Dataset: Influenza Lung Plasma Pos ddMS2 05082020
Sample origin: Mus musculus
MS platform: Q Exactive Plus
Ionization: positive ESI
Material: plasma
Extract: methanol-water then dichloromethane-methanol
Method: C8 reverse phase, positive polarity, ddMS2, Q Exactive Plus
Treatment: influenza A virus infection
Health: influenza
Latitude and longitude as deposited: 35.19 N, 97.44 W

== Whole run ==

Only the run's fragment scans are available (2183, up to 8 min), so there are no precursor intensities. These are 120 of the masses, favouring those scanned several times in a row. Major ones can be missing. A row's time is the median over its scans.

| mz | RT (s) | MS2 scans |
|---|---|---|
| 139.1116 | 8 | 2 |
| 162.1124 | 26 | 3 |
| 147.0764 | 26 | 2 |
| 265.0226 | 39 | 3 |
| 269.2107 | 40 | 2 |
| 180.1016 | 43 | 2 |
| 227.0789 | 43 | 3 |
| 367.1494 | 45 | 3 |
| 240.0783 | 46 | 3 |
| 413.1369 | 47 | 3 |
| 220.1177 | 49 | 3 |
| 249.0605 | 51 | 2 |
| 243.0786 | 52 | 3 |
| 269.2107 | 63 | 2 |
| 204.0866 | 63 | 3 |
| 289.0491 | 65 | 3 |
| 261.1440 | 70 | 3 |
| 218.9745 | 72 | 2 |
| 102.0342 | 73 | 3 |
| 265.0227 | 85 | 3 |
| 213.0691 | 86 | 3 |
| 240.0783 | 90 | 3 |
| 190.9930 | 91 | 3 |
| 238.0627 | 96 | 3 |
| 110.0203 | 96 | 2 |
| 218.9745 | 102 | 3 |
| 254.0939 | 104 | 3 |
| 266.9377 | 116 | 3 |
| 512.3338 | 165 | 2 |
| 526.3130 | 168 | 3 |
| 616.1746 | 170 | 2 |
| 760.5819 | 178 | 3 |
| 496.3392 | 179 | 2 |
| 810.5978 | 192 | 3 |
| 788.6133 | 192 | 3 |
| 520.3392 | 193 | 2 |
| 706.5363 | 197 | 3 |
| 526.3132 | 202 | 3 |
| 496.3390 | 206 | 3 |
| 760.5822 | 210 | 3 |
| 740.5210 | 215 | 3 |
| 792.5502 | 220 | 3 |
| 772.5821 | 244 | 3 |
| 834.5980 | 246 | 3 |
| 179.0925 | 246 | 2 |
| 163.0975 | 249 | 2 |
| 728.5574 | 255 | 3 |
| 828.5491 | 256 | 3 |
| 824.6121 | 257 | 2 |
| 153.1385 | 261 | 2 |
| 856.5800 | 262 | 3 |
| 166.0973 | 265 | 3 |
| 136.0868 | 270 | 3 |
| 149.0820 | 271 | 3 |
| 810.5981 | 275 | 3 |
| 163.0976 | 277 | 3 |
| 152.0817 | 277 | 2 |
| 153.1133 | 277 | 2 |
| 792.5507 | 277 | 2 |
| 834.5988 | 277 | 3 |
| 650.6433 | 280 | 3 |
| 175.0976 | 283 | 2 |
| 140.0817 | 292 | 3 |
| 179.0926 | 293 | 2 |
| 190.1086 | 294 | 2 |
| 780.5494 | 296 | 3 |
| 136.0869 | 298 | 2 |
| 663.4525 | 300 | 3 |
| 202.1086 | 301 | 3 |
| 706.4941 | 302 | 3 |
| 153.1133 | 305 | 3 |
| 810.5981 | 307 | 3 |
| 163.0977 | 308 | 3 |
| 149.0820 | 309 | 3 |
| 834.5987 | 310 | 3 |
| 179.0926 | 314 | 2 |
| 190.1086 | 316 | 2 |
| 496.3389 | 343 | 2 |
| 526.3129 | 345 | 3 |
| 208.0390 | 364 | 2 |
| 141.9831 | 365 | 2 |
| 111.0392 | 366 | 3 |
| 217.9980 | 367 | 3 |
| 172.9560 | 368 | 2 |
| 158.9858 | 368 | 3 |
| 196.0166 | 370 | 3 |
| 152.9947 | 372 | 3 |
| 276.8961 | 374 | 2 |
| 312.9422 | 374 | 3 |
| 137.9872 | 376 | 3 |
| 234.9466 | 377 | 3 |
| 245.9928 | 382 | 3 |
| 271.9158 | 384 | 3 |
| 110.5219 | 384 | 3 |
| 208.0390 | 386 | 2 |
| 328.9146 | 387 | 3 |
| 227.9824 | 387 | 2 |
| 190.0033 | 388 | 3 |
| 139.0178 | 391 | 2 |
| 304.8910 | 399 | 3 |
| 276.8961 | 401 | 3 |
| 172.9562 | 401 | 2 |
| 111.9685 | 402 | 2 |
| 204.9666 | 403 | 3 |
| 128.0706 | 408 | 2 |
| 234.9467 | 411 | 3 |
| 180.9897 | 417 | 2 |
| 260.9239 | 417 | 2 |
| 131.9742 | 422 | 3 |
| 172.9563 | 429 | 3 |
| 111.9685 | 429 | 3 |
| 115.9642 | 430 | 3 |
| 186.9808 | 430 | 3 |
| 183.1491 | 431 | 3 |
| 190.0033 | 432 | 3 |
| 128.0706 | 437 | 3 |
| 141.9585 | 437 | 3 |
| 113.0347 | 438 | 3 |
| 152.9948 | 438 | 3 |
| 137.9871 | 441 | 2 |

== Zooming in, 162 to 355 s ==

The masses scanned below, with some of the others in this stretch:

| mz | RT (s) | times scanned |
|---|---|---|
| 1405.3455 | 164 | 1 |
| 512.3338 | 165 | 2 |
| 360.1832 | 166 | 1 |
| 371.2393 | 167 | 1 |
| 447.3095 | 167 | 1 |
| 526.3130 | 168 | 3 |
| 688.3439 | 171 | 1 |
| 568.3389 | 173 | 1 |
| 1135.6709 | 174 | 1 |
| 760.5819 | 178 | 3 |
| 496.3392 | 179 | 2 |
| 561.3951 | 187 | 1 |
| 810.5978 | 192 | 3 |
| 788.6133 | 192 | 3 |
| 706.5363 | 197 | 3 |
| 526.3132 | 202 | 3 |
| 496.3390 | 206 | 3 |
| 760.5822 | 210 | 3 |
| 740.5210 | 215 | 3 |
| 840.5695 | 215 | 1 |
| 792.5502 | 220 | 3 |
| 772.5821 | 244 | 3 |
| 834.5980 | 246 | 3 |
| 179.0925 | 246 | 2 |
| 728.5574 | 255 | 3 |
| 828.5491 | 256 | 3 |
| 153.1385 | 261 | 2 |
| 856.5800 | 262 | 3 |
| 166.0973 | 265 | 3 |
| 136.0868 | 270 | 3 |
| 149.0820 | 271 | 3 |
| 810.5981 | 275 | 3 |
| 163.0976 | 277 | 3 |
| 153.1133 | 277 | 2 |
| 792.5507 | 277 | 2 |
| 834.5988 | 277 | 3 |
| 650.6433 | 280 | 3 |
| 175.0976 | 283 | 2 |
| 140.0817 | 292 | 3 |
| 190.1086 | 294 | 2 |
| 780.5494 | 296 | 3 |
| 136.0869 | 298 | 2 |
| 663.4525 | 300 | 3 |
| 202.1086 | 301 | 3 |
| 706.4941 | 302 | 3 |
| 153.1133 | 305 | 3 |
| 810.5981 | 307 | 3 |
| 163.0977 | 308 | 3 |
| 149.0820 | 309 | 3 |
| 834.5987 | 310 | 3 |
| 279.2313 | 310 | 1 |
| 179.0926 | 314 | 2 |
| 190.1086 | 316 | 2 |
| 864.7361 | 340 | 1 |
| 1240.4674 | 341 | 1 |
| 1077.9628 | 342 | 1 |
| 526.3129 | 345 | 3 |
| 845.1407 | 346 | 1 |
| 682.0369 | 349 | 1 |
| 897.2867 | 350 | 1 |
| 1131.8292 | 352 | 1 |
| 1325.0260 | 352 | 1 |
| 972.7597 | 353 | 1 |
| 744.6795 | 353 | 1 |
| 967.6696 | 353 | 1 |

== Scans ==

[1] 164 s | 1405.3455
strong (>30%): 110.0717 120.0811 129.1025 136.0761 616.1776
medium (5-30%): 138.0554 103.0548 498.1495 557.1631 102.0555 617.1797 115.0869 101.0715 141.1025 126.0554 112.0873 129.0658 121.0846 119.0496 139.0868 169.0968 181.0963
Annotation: By mass alone: 138.0554 C7H8NO2+, 136.0761 C8H10NO+, 129.0658 C5H9N2O2+, 126.0554 C6H8NO2+, 120.0811 C8H10N+, 115.0869 C5H11N2O+, 112.0873 C5H10N3+, 110.0717 C5H8N3+, 103.0548 C8H7+, 102.0555 C4H8NO2+, 101.0715 C4H9N2O+. Commonly read as 136.0761 (tyrosine immonium), 120.0811 (phenylalanine immonium), 110.0717 (histidine immonium), though other structures fit.

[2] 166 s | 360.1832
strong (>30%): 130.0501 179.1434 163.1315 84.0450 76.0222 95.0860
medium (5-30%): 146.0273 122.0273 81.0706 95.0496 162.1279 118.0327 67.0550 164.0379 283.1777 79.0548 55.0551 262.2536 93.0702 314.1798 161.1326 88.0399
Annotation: Ion C17H30NO5S+, likely [M+H]+ of C17H29NO5S; structure open. Likely class: Carboxylic acids and derivatives.
Ranked candidates for C17H29NO5S [M+H]+: CCCCCCCC=CC(CC(=O)O)SCC(NC(C)=O)C(=O)O (in silico) 0.10; CCCCCCCCC1OC(=O)CC1SCC(NC(C)=O)C(=O)O (in silico) 0.03; other 0.87
Peaks: 55.0551 = C4H7+; 67.0550 = C5H7+; 76.0222 = C2H6NS+; 79.0548 = C6H7+; 81.0706 = C6H9+; 84.0450 = C4H6NO+; 88.0399 = C3H6NO2+; 93.0702 = C7H9+; 95.0496 = C6H7O+; 95.0860 = C7H11+; 118.0327 = C4H8NOS+; 122.0273 = C3H8NO2S+; 130.0501 = C5H8NO3+; 146.0273 = C5H8NO2S+; 161.1326 = C12H17+ (C5H13NO5S lost); 162.1279 = C11H16N+ (C6H14O5S lost); 164.0379 = C5H10NO3S+ (C12H20O2 lost); 179.1434 = C12H19O+ (C5H11NO4S lost); 314.1798 = C16H28NO3S+ (CH2O2 lost)

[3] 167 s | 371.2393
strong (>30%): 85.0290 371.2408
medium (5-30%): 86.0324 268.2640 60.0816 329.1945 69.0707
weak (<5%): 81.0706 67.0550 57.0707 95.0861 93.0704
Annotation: Ion C18H36NaO6+, likely [M+Na]+ of C18H36O6; structure open. This ion alone may not settle the call.
Peaks: 57.0707 = C4H9+; 67.0550 = C5H7+; 69.0707 = C5H9+; 81.0706 = C6H9+; 85.0290 = C4H5O2+; 329.1945 = C15H30NaO6+ (C3H6 lost); 371.2408 = precursor

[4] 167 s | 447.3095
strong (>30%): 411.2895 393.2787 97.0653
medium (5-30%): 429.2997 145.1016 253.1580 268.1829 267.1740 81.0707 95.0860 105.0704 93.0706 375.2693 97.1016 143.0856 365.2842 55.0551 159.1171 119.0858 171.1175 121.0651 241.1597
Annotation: Ion formula C27H43O5+; adduct and structure open. Likely class: Steroids and steroid derivatives.
Peaks: 55.0551 = C4H7+; 81.0707 = C6H9+; 93.0706 = C7H9+; 95.0860 = C7H11+; 97.0653 = C6H9O+; 97.1016 = C7H13+; 105.0704 = C8H9+; 119.0858 = C9H11+; 121.0651 = C8H9O+; 143.0856 = C11H11+; 145.1016 = C11H13+; 159.1171 = C12H15+; 171.1175 = C13H15+; 241.1597 = C17H21O+; 268.1829 = C19H24O+•; 365.2842 = C26H37O+; 375.2693 = C27H35O+; 393.2787 = C27H37O2+ (3 H2O lost); 411.2895 = C27H39O3+ (2 H2O lost)

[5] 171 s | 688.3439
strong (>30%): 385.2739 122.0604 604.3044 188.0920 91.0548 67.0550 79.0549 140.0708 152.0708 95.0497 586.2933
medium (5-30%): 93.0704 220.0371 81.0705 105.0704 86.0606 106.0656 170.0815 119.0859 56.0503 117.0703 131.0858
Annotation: Tentatively CCC=CCC=CCC=CCC=CCC=CCC=CCCC(=O)OC(CO)COP(=O)(O)OCCNCC1(O)OCC(O)C(O)C1O or a related isomer (C33H54NO12P, [M+H]+).
Peaks: 56.0503 = C3H6N+; 67.0550 = C5H7+; 79.0549 = C6H7+; 81.0705 = C6H9+; 86.0606 = C4H8NO+; 91.0548 = C7H7+; 93.0704 = C7H9+; 95.0497 = C6H7O+; 105.0704 = C8H9+; 106.0656 = C7H8N+; 117.0703 = C9H9+; 119.0859 = C9H11+; 122.0604 = C7H8NO+; 131.0858 = C10H11+; 140.0708 = C7H10NO2+; 152.0708 = C8H10NO2+; 170.0815 = C8H12NO3+; 188.0920 = C8H14NO4+; 220.0371 = C7H11NO5P+; 604.3044 = C32H47NO8P+

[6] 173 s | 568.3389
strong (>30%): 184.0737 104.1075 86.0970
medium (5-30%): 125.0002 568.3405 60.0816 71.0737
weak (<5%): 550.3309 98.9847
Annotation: Fragments are those of a lysophosphatidylcholine. Mass fits LPC 22:6, C30H50NO7P, as [M+H]+.
Peaks: 60.0816 = C3H10N+; 86.0970 = C5H12N+; 104.1075 = C5H14NO+; 125.0002 = C2H6O4P+; 184.0737 = C5H15NO4P+; 568.3405 = precursor

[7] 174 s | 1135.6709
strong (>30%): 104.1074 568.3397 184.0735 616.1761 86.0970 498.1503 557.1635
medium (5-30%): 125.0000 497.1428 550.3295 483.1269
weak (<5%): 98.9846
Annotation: Appears at about the same time as scan 6, and together they fit one molecule, C30H50NO7P, as [M+H]+ there and [2M+H]+ here. Likely the lipid LPC 22:6 (C30H50NO7P, [2M+H]+). This ion alone may not settle the call.
Peaks: 86.0970 = C5H12N+; 98.9846 = H4O4P+; 104.1074 = C5H14NO+; 125.0000 = C2H6O4P+; 184.0735 = C5H15NO4P+

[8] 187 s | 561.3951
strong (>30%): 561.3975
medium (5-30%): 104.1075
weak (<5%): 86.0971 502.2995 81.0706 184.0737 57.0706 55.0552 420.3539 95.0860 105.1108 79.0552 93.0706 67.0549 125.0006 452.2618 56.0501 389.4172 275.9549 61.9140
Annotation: By mass alone: 104.1075 C5H14NO+, 95.0860 C7H11+, 93.0706 C7H9+, 86.0971 C5H12N+, 81.0706 C6H9+, 79.0552 C6H7+, 67.0549 C5H7+, 57.0706 C4H9+, 56.0501 C3H6N+. Commonly read as 104.1075 (choline), though other structures fit.

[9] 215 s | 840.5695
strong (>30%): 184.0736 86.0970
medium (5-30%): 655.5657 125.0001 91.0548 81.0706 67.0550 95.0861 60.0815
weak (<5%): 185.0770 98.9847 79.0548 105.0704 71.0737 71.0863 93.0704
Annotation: By mass alone: 95.0861 C7H11+, 91.0548 C7H7+, 86.0970 C5H12N+, 81.0706 C6H9+, 67.0550 C5H7+, 60.0815 C3H10N+.

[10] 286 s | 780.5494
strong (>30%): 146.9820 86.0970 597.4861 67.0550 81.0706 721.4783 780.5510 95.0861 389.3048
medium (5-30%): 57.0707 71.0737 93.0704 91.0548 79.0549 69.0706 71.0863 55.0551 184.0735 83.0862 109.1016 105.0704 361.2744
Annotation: Ion C42H80NNaO8P+, likely [M+Na]+ of C42H80NO8P; structure open. Likely class: Glycerophospholipids.
Peaks: 55.0551 = C4H7+; 57.0707 = C4H9+; 67.0550 = C5H7+; 69.0706 = C5H9+; 71.0863 = C5H11+; 79.0549 = C6H7+; 81.0706 = C6H9+; 83.0862 = C6H11+; 86.0970 = C5H12N+; 91.0548 = C7H7+; 93.0704 = C7H9+; 95.0861 = C7H11+; 105.0704 = C8H9+; 109.1016 = C8H13+; 146.9820 = C2H5NaO4P+; 389.3048 = C23H42NaO3+; 721.4783 = C39H71NaO8P+ (C3H9N lost); 780.5510 = precursor

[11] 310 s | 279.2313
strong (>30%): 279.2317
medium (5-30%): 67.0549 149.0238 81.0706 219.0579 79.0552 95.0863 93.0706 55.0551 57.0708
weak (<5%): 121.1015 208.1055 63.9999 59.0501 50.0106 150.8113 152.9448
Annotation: A weak lead: FA 18:2;O, C18H32O3, [M+H-H2O]+.
Peaks: 55.0551 = C4H7+; 57.0708 = C4H9+; 59.0501 = C3H7O+; 67.0549 = C5H7+; 79.0552 = C6H7+; 81.0706 = C6H9+ (C12H22O2 lost); 93.0706 = C7H9+ (C11H22O2 lost); 95.0863 = C7H11+ (C11H20O2 lost); 121.1015 = C9H13+ (C9H18O2 lost); 279.2317 = precursor

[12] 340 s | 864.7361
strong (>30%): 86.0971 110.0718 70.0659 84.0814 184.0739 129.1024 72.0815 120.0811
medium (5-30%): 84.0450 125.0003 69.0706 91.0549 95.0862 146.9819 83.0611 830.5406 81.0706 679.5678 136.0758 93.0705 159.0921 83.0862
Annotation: By mass alone: 159.0921 C10H11N2+, 120.0811 C8H10N+, 110.0718 C5H8N3+, 95.0862 C7H11+, 93.0705 C7H9+, 91.0549 C7H7+, 86.0971 C5H12N+, 84.0814 C5H10N+, 84.0450 C4H6NO+, 83.0862 C6H11+, 83.0611 C4H7N2+, 81.0706 C6H9+, 72.0815 C4H10N+, 70.0659 C4H8N+, 69.0706 C5H9+. Commonly read as 120.0811 (phenylalanine immonium), 110.0718 (histidine immonium), 84.0814 (lysine or pipecolate immonium), though other structures fit.

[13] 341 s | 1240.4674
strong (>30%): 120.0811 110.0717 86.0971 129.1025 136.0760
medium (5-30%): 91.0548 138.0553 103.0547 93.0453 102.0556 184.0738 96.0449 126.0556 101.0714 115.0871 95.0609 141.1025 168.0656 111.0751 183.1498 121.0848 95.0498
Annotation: By mass alone: 138.0553 C7H8NO2+, 126.0556 C6H8NO2+, 120.0811 C8H10N+, 115.0871 C5H11N2O+, 110.0717 C5H8N3+, 103.0547 C8H7+, 102.0556 C4H8NO2+, 101.0714 C4H9N2O+, 96.0449 C5H6NO+, 95.0609 C5H7N2+, 95.0498 C6H7O+, 93.0453 C5H5N2+, 91.0548 C7H7+, 86.0971 C5H12N+. Commonly read as 120.0811 (phenylalanine immonium), 110.0717 (histidine immonium), 91.0548 (benzyl or tropylium), though other structures fit.

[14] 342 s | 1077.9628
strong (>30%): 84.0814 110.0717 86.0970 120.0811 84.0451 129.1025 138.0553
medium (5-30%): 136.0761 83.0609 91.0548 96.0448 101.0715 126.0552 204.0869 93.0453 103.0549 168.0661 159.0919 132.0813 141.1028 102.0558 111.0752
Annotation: By mass alone: 168.0661 C8H10NO3+, 159.0919 C10H11N2+, 141.1028 C7H13N2O+, 136.0761 C8H10NO+, 132.0813 C9H10N+, 120.0811 C8H10N+, 110.0717 C5H8N3+, 103.0549 C8H7+, 102.0558 C4H8NO2+, 101.0715 C4H9N2O+, 96.0448 C5H6NO+, 93.0453 C5H5N2+, 91.0548 C7H7+, 86.0970 C5H12N+, 84.0814 C5H10N+, 84.0451 C4H6NO+, 83.0609 C4H7N2+. Commonly read as 136.0761 (tyrosine immonium), 120.0811 (phenylalanine immonium), 110.0717 (histidine immonium), though other structures fit.

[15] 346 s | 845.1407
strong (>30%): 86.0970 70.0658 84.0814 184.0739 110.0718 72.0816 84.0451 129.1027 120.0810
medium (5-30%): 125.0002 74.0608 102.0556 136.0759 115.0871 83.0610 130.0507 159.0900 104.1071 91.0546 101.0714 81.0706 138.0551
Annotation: By mass alone: 130.0507 C5H8NO3+, 129.1027 C6H13N2O+, 120.0810 C8H10N+, 115.0871 C5H11N2O+, 110.0718 C5H8N3+, 104.1071 C5H14NO+, 102.0556 C4H8NO2+, 101.0714 C4H9N2O+, 91.0546 C7H7+, 86.0970 C5H12N+, 84.0814 C5H10N+, 84.0451 C4H6NO+, 83.0610 C4H7N2+, 81.0706 C6H9+, 74.0608 C3H8NO+, 72.0816 C4H10N+, 70.0658 C4H8N+. Commonly read as 120.0810 (phenylalanine immonium), 110.0718 (histidine immonium), 84.0814 (lysine or pipecolate immonium), though other structures fit.

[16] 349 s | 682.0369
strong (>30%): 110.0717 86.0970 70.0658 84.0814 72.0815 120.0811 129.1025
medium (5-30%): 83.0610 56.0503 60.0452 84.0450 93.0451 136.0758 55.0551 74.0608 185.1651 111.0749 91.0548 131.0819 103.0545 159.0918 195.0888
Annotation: By mass alone: 159.0918 C10H11N2+, 131.0819 C5H11N2O2+, 120.0811 C8H10N+, 110.0717 C5H8N3+, 103.0545 C8H7+, 93.0451 C5H5N2+, 91.0548 C7H7+, 86.0970 C5H12N+, 84.0814 C5H10N+, 84.0450 C4H6NO+, 83.0610 C4H7N2+, 74.0608 C3H8NO+, 72.0815 C4H10N+, 70.0658 C4H8N+, 60.0452 C2H6NO+, 56.0503 C3H6N+, 55.0551 C4H7+. Commonly read as 120.0811 (phenylalanine immonium), 110.0717 (histidine immonium), 86.0970 (leucine or isoleucine immonium), though other structures fit.

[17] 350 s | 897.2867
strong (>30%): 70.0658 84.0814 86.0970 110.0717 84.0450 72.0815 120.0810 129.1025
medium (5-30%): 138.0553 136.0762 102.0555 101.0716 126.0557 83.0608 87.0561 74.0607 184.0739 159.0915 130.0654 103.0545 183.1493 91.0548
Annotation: By mass alone: 138.0553 C7H8NO2+, 136.0762 C8H10NO+, 130.0654 C9H8N+, 126.0557 C6H8NO2+, 120.0810 C8H10N+, 110.0717 C5H8N3+, 103.0545 C8H7+, 102.0555 C4H8NO2+, 101.0716 C4H9N2O+, 91.0548 C7H7+, 87.0561 C3H7N2O+, 86.0970 C5H12N+, 84.0814 C5H10N+, 84.0450 C4H6NO+, 83.0608 C4H7N2+, 74.0607 C3H8NO+, 72.0815 C4H10N+, 70.0658 C4H8N+. Commonly read as 120.0810 (phenylalanine immonium), 110.0717 (histidine immonium), 84.0814 (lysine or pipecolate immonium), though other structures fit.

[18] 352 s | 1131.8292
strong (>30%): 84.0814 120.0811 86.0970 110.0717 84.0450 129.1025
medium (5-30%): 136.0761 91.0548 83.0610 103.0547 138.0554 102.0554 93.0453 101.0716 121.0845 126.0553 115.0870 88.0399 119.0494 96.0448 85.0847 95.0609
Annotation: By mass alone: 138.0554 C7H8NO2+, 136.0761 C8H10NO+, 120.0811 C8H10N+, 115.0870 C5H11N2O+, 110.0717 C5H8N3+, 103.0547 C8H7+, 102.0554 C4H8NO2+, 101.0716 C4H9N2O+, 96.0448 C5H6NO+, 95.0609 C5H7N2+, 93.0453 C5H5N2+, 91.0548 C7H7+, 88.0399 C3H6NO2+, 86.0970 C5H12N+, 84.0814 C5H10N+, 84.0450 C4H6NO+, 83.0610 C4H7N2+. Commonly read as 136.0761 (tyrosine immonium), 120.0811 (phenylalanine immonium), 110.0717 (histidine immonium), though other structures fit.

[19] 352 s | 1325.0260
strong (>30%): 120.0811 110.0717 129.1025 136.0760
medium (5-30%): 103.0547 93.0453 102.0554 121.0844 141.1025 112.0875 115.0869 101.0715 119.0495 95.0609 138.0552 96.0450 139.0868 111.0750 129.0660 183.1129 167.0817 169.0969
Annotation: By mass alone: 129.0660 C5H9N2O2+, 120.0811 C8H10N+, 115.0869 C5H11N2O+, 112.0875 C5H10N3+, 110.0717 C5H8N3+, 103.0547 C8H7+, 102.0554 C4H8NO2+, 101.0715 C4H9N2O+, 96.0450 C5H6NO+, 95.0609 C5H7N2+, 93.0453 C5H5N2+. Commonly read as 120.0811 (phenylalanine immonium), 110.0717 (histidine immonium), though other structures fit.

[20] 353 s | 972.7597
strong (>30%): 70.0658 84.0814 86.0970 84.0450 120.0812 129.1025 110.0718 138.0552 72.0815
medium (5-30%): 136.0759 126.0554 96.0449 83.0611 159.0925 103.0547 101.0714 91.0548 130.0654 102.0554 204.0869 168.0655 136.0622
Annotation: By mass alone: 159.0925 C10H11N2+, 136.0622 C5H6N5+, 130.0654 C9H8N+, 126.0554 C6H8NO2+, 120.0812 C8H10N+, 110.0718 C5H8N3+, 103.0547 C8H7+, 102.0554 C4H8NO2+, 101.0714 C4H9N2O+, 96.0449 C5H6NO+, 91.0548 C7H7+, 86.0970 C5H12N+, 84.0814 C5H10N+, 84.0450 C4H6NO+, 83.0611 C4H7N2+, 72.0815 C4H10N+, 70.0658 C4H8N+. Commonly read as 120.0812 (phenylalanine immonium), 110.0718 (histidine immonium), 86.0970 (leucine or isoleucine immonium), though other structures fit.

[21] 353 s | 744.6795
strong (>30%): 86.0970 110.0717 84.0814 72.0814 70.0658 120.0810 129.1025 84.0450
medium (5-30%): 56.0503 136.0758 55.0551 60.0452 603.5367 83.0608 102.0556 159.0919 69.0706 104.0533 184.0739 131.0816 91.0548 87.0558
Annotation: By mass alone: 159.0919 C10H11N2+, 131.0816 C5H11N2O2+, 120.0810 C8H10N+, 110.0717 C5H8N3+, 102.0556 C4H8NO2+, 91.0548 C7H7+, 87.0558 C3H7N2O+, 86.0970 C5H12N+, 84.0814 C5H10N+, 84.0450 C4H6NO+, 83.0608 C4H7N2+, 72.0814 C4H10N+, 70.0658 C4H8N+, 69.0706 C5H9+, 60.0452 C2H6NO+, 56.0503 C3H6N+, 55.0551 C4H7+. Commonly read as 120.0810 (phenylalanine immonium), 110.0717 (histidine immonium), 84.0814 (lysine or pipecolate immonium), though other structures fit.

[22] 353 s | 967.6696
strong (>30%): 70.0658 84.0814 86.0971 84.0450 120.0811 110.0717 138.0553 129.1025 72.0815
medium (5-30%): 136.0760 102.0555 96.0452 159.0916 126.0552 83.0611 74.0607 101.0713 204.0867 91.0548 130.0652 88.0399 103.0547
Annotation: By mass alone: 130.0652 C9H8N+, 120.0811 C8H10N+, 110.0717 C5H8N3+, 103.0547 C8H7+, 102.0555 C4H8NO2+, 101.0713 C4H9N2O+, 96.0452 C5H6NO+, 91.0548 C7H7+, 88.0399 C3H6NO2+, 86.0971 C5H12N+, 84.0814 C5H10N+, 84.0450 C4H6NO+, 83.0611 C4H7N2+, 74.0607 C3H8NO+, 72.0815 C4H10N+, 70.0658 C4H8N+. Commonly read as 120.0811 (phenylalanine immonium), 110.0717 (histidine immonium), 86.0971 (leucine or isoleucine immonium), though other structures fit.

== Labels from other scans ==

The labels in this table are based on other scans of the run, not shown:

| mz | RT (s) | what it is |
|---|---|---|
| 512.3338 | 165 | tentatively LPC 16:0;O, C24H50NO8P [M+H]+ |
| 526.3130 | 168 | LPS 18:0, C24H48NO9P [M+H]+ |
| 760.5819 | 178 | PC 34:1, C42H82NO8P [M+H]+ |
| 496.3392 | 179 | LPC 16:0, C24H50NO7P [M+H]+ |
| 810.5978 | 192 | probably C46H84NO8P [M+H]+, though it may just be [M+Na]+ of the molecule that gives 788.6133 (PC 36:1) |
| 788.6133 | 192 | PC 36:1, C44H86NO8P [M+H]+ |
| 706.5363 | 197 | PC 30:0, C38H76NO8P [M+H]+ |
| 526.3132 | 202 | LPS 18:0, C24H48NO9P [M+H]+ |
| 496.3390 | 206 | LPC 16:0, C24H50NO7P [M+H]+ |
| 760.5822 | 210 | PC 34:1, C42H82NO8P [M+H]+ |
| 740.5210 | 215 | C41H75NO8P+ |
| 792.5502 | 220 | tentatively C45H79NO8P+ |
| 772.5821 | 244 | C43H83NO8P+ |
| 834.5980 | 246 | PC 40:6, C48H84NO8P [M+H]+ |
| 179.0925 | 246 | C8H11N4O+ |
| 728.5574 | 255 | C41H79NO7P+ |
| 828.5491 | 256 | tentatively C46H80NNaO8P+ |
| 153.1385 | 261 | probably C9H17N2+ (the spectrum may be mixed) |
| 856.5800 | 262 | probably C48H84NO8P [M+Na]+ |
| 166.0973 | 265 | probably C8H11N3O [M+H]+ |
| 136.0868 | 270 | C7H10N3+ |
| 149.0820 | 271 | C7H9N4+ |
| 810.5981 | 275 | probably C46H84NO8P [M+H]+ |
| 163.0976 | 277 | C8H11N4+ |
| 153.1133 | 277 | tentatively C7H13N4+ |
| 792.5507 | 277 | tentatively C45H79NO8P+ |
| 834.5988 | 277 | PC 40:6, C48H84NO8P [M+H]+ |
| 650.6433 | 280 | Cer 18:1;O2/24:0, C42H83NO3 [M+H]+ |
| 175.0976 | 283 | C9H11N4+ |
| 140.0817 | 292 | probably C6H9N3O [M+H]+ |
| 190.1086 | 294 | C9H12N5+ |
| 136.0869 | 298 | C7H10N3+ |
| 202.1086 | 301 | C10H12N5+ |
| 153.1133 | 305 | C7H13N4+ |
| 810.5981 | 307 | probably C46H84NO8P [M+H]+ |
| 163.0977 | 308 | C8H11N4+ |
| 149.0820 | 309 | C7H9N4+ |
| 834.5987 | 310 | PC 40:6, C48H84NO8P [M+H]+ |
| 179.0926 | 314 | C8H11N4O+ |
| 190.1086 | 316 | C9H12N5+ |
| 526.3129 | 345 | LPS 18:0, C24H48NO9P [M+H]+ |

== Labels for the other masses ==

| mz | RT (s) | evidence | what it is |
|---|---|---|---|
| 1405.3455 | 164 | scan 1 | unassigned |
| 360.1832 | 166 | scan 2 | probably C17H29NO5S [M+H]+ |
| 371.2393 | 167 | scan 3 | probably C18H36O6 [M+Na]+ |
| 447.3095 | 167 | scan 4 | C27H43O5+ |
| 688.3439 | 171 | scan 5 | tentatively CCC=CCC=CCC=CCC=CCC=CCC=CCCC(=O)OC(CO)COP(=O)(O)OCCNCC1(O)OCC(O)C(O)C1O or an isomer, C33H54NO12P [M+H]+ |
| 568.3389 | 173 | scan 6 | LPC 22:6, C30H50NO7P [M+H]+ |
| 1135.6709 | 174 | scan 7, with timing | probably [2M+H]+ of the molecule that gives 568.3389 (LPC 22:6) |
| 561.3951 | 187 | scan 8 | unassigned |
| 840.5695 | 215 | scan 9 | unassigned |
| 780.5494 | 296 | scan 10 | probably C42H80NO8P [M+Na]+ |
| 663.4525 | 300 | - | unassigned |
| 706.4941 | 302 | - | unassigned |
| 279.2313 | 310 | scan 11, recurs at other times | tentatively FA 18:2;O, C18H32O3 [M+H-H2O]+ (perhaps background, or a peak's tail) |
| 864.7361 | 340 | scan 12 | unassigned |
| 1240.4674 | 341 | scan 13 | unassigned |
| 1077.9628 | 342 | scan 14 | unassigned |
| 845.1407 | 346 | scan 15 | unassigned |
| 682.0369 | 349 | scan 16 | unassigned |
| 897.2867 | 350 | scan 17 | unassigned |
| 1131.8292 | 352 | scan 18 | unassigned |
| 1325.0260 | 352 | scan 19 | unassigned |
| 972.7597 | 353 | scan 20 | unassigned |
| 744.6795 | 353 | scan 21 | unassigned |
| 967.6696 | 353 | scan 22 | unassigned |

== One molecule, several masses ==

- At 173 s, 2 masses probably come from one molecule, LPC 22:6 (C30H50NO7P): 568.3389 [M+H]+ and 1135.6709 [2M+H]+.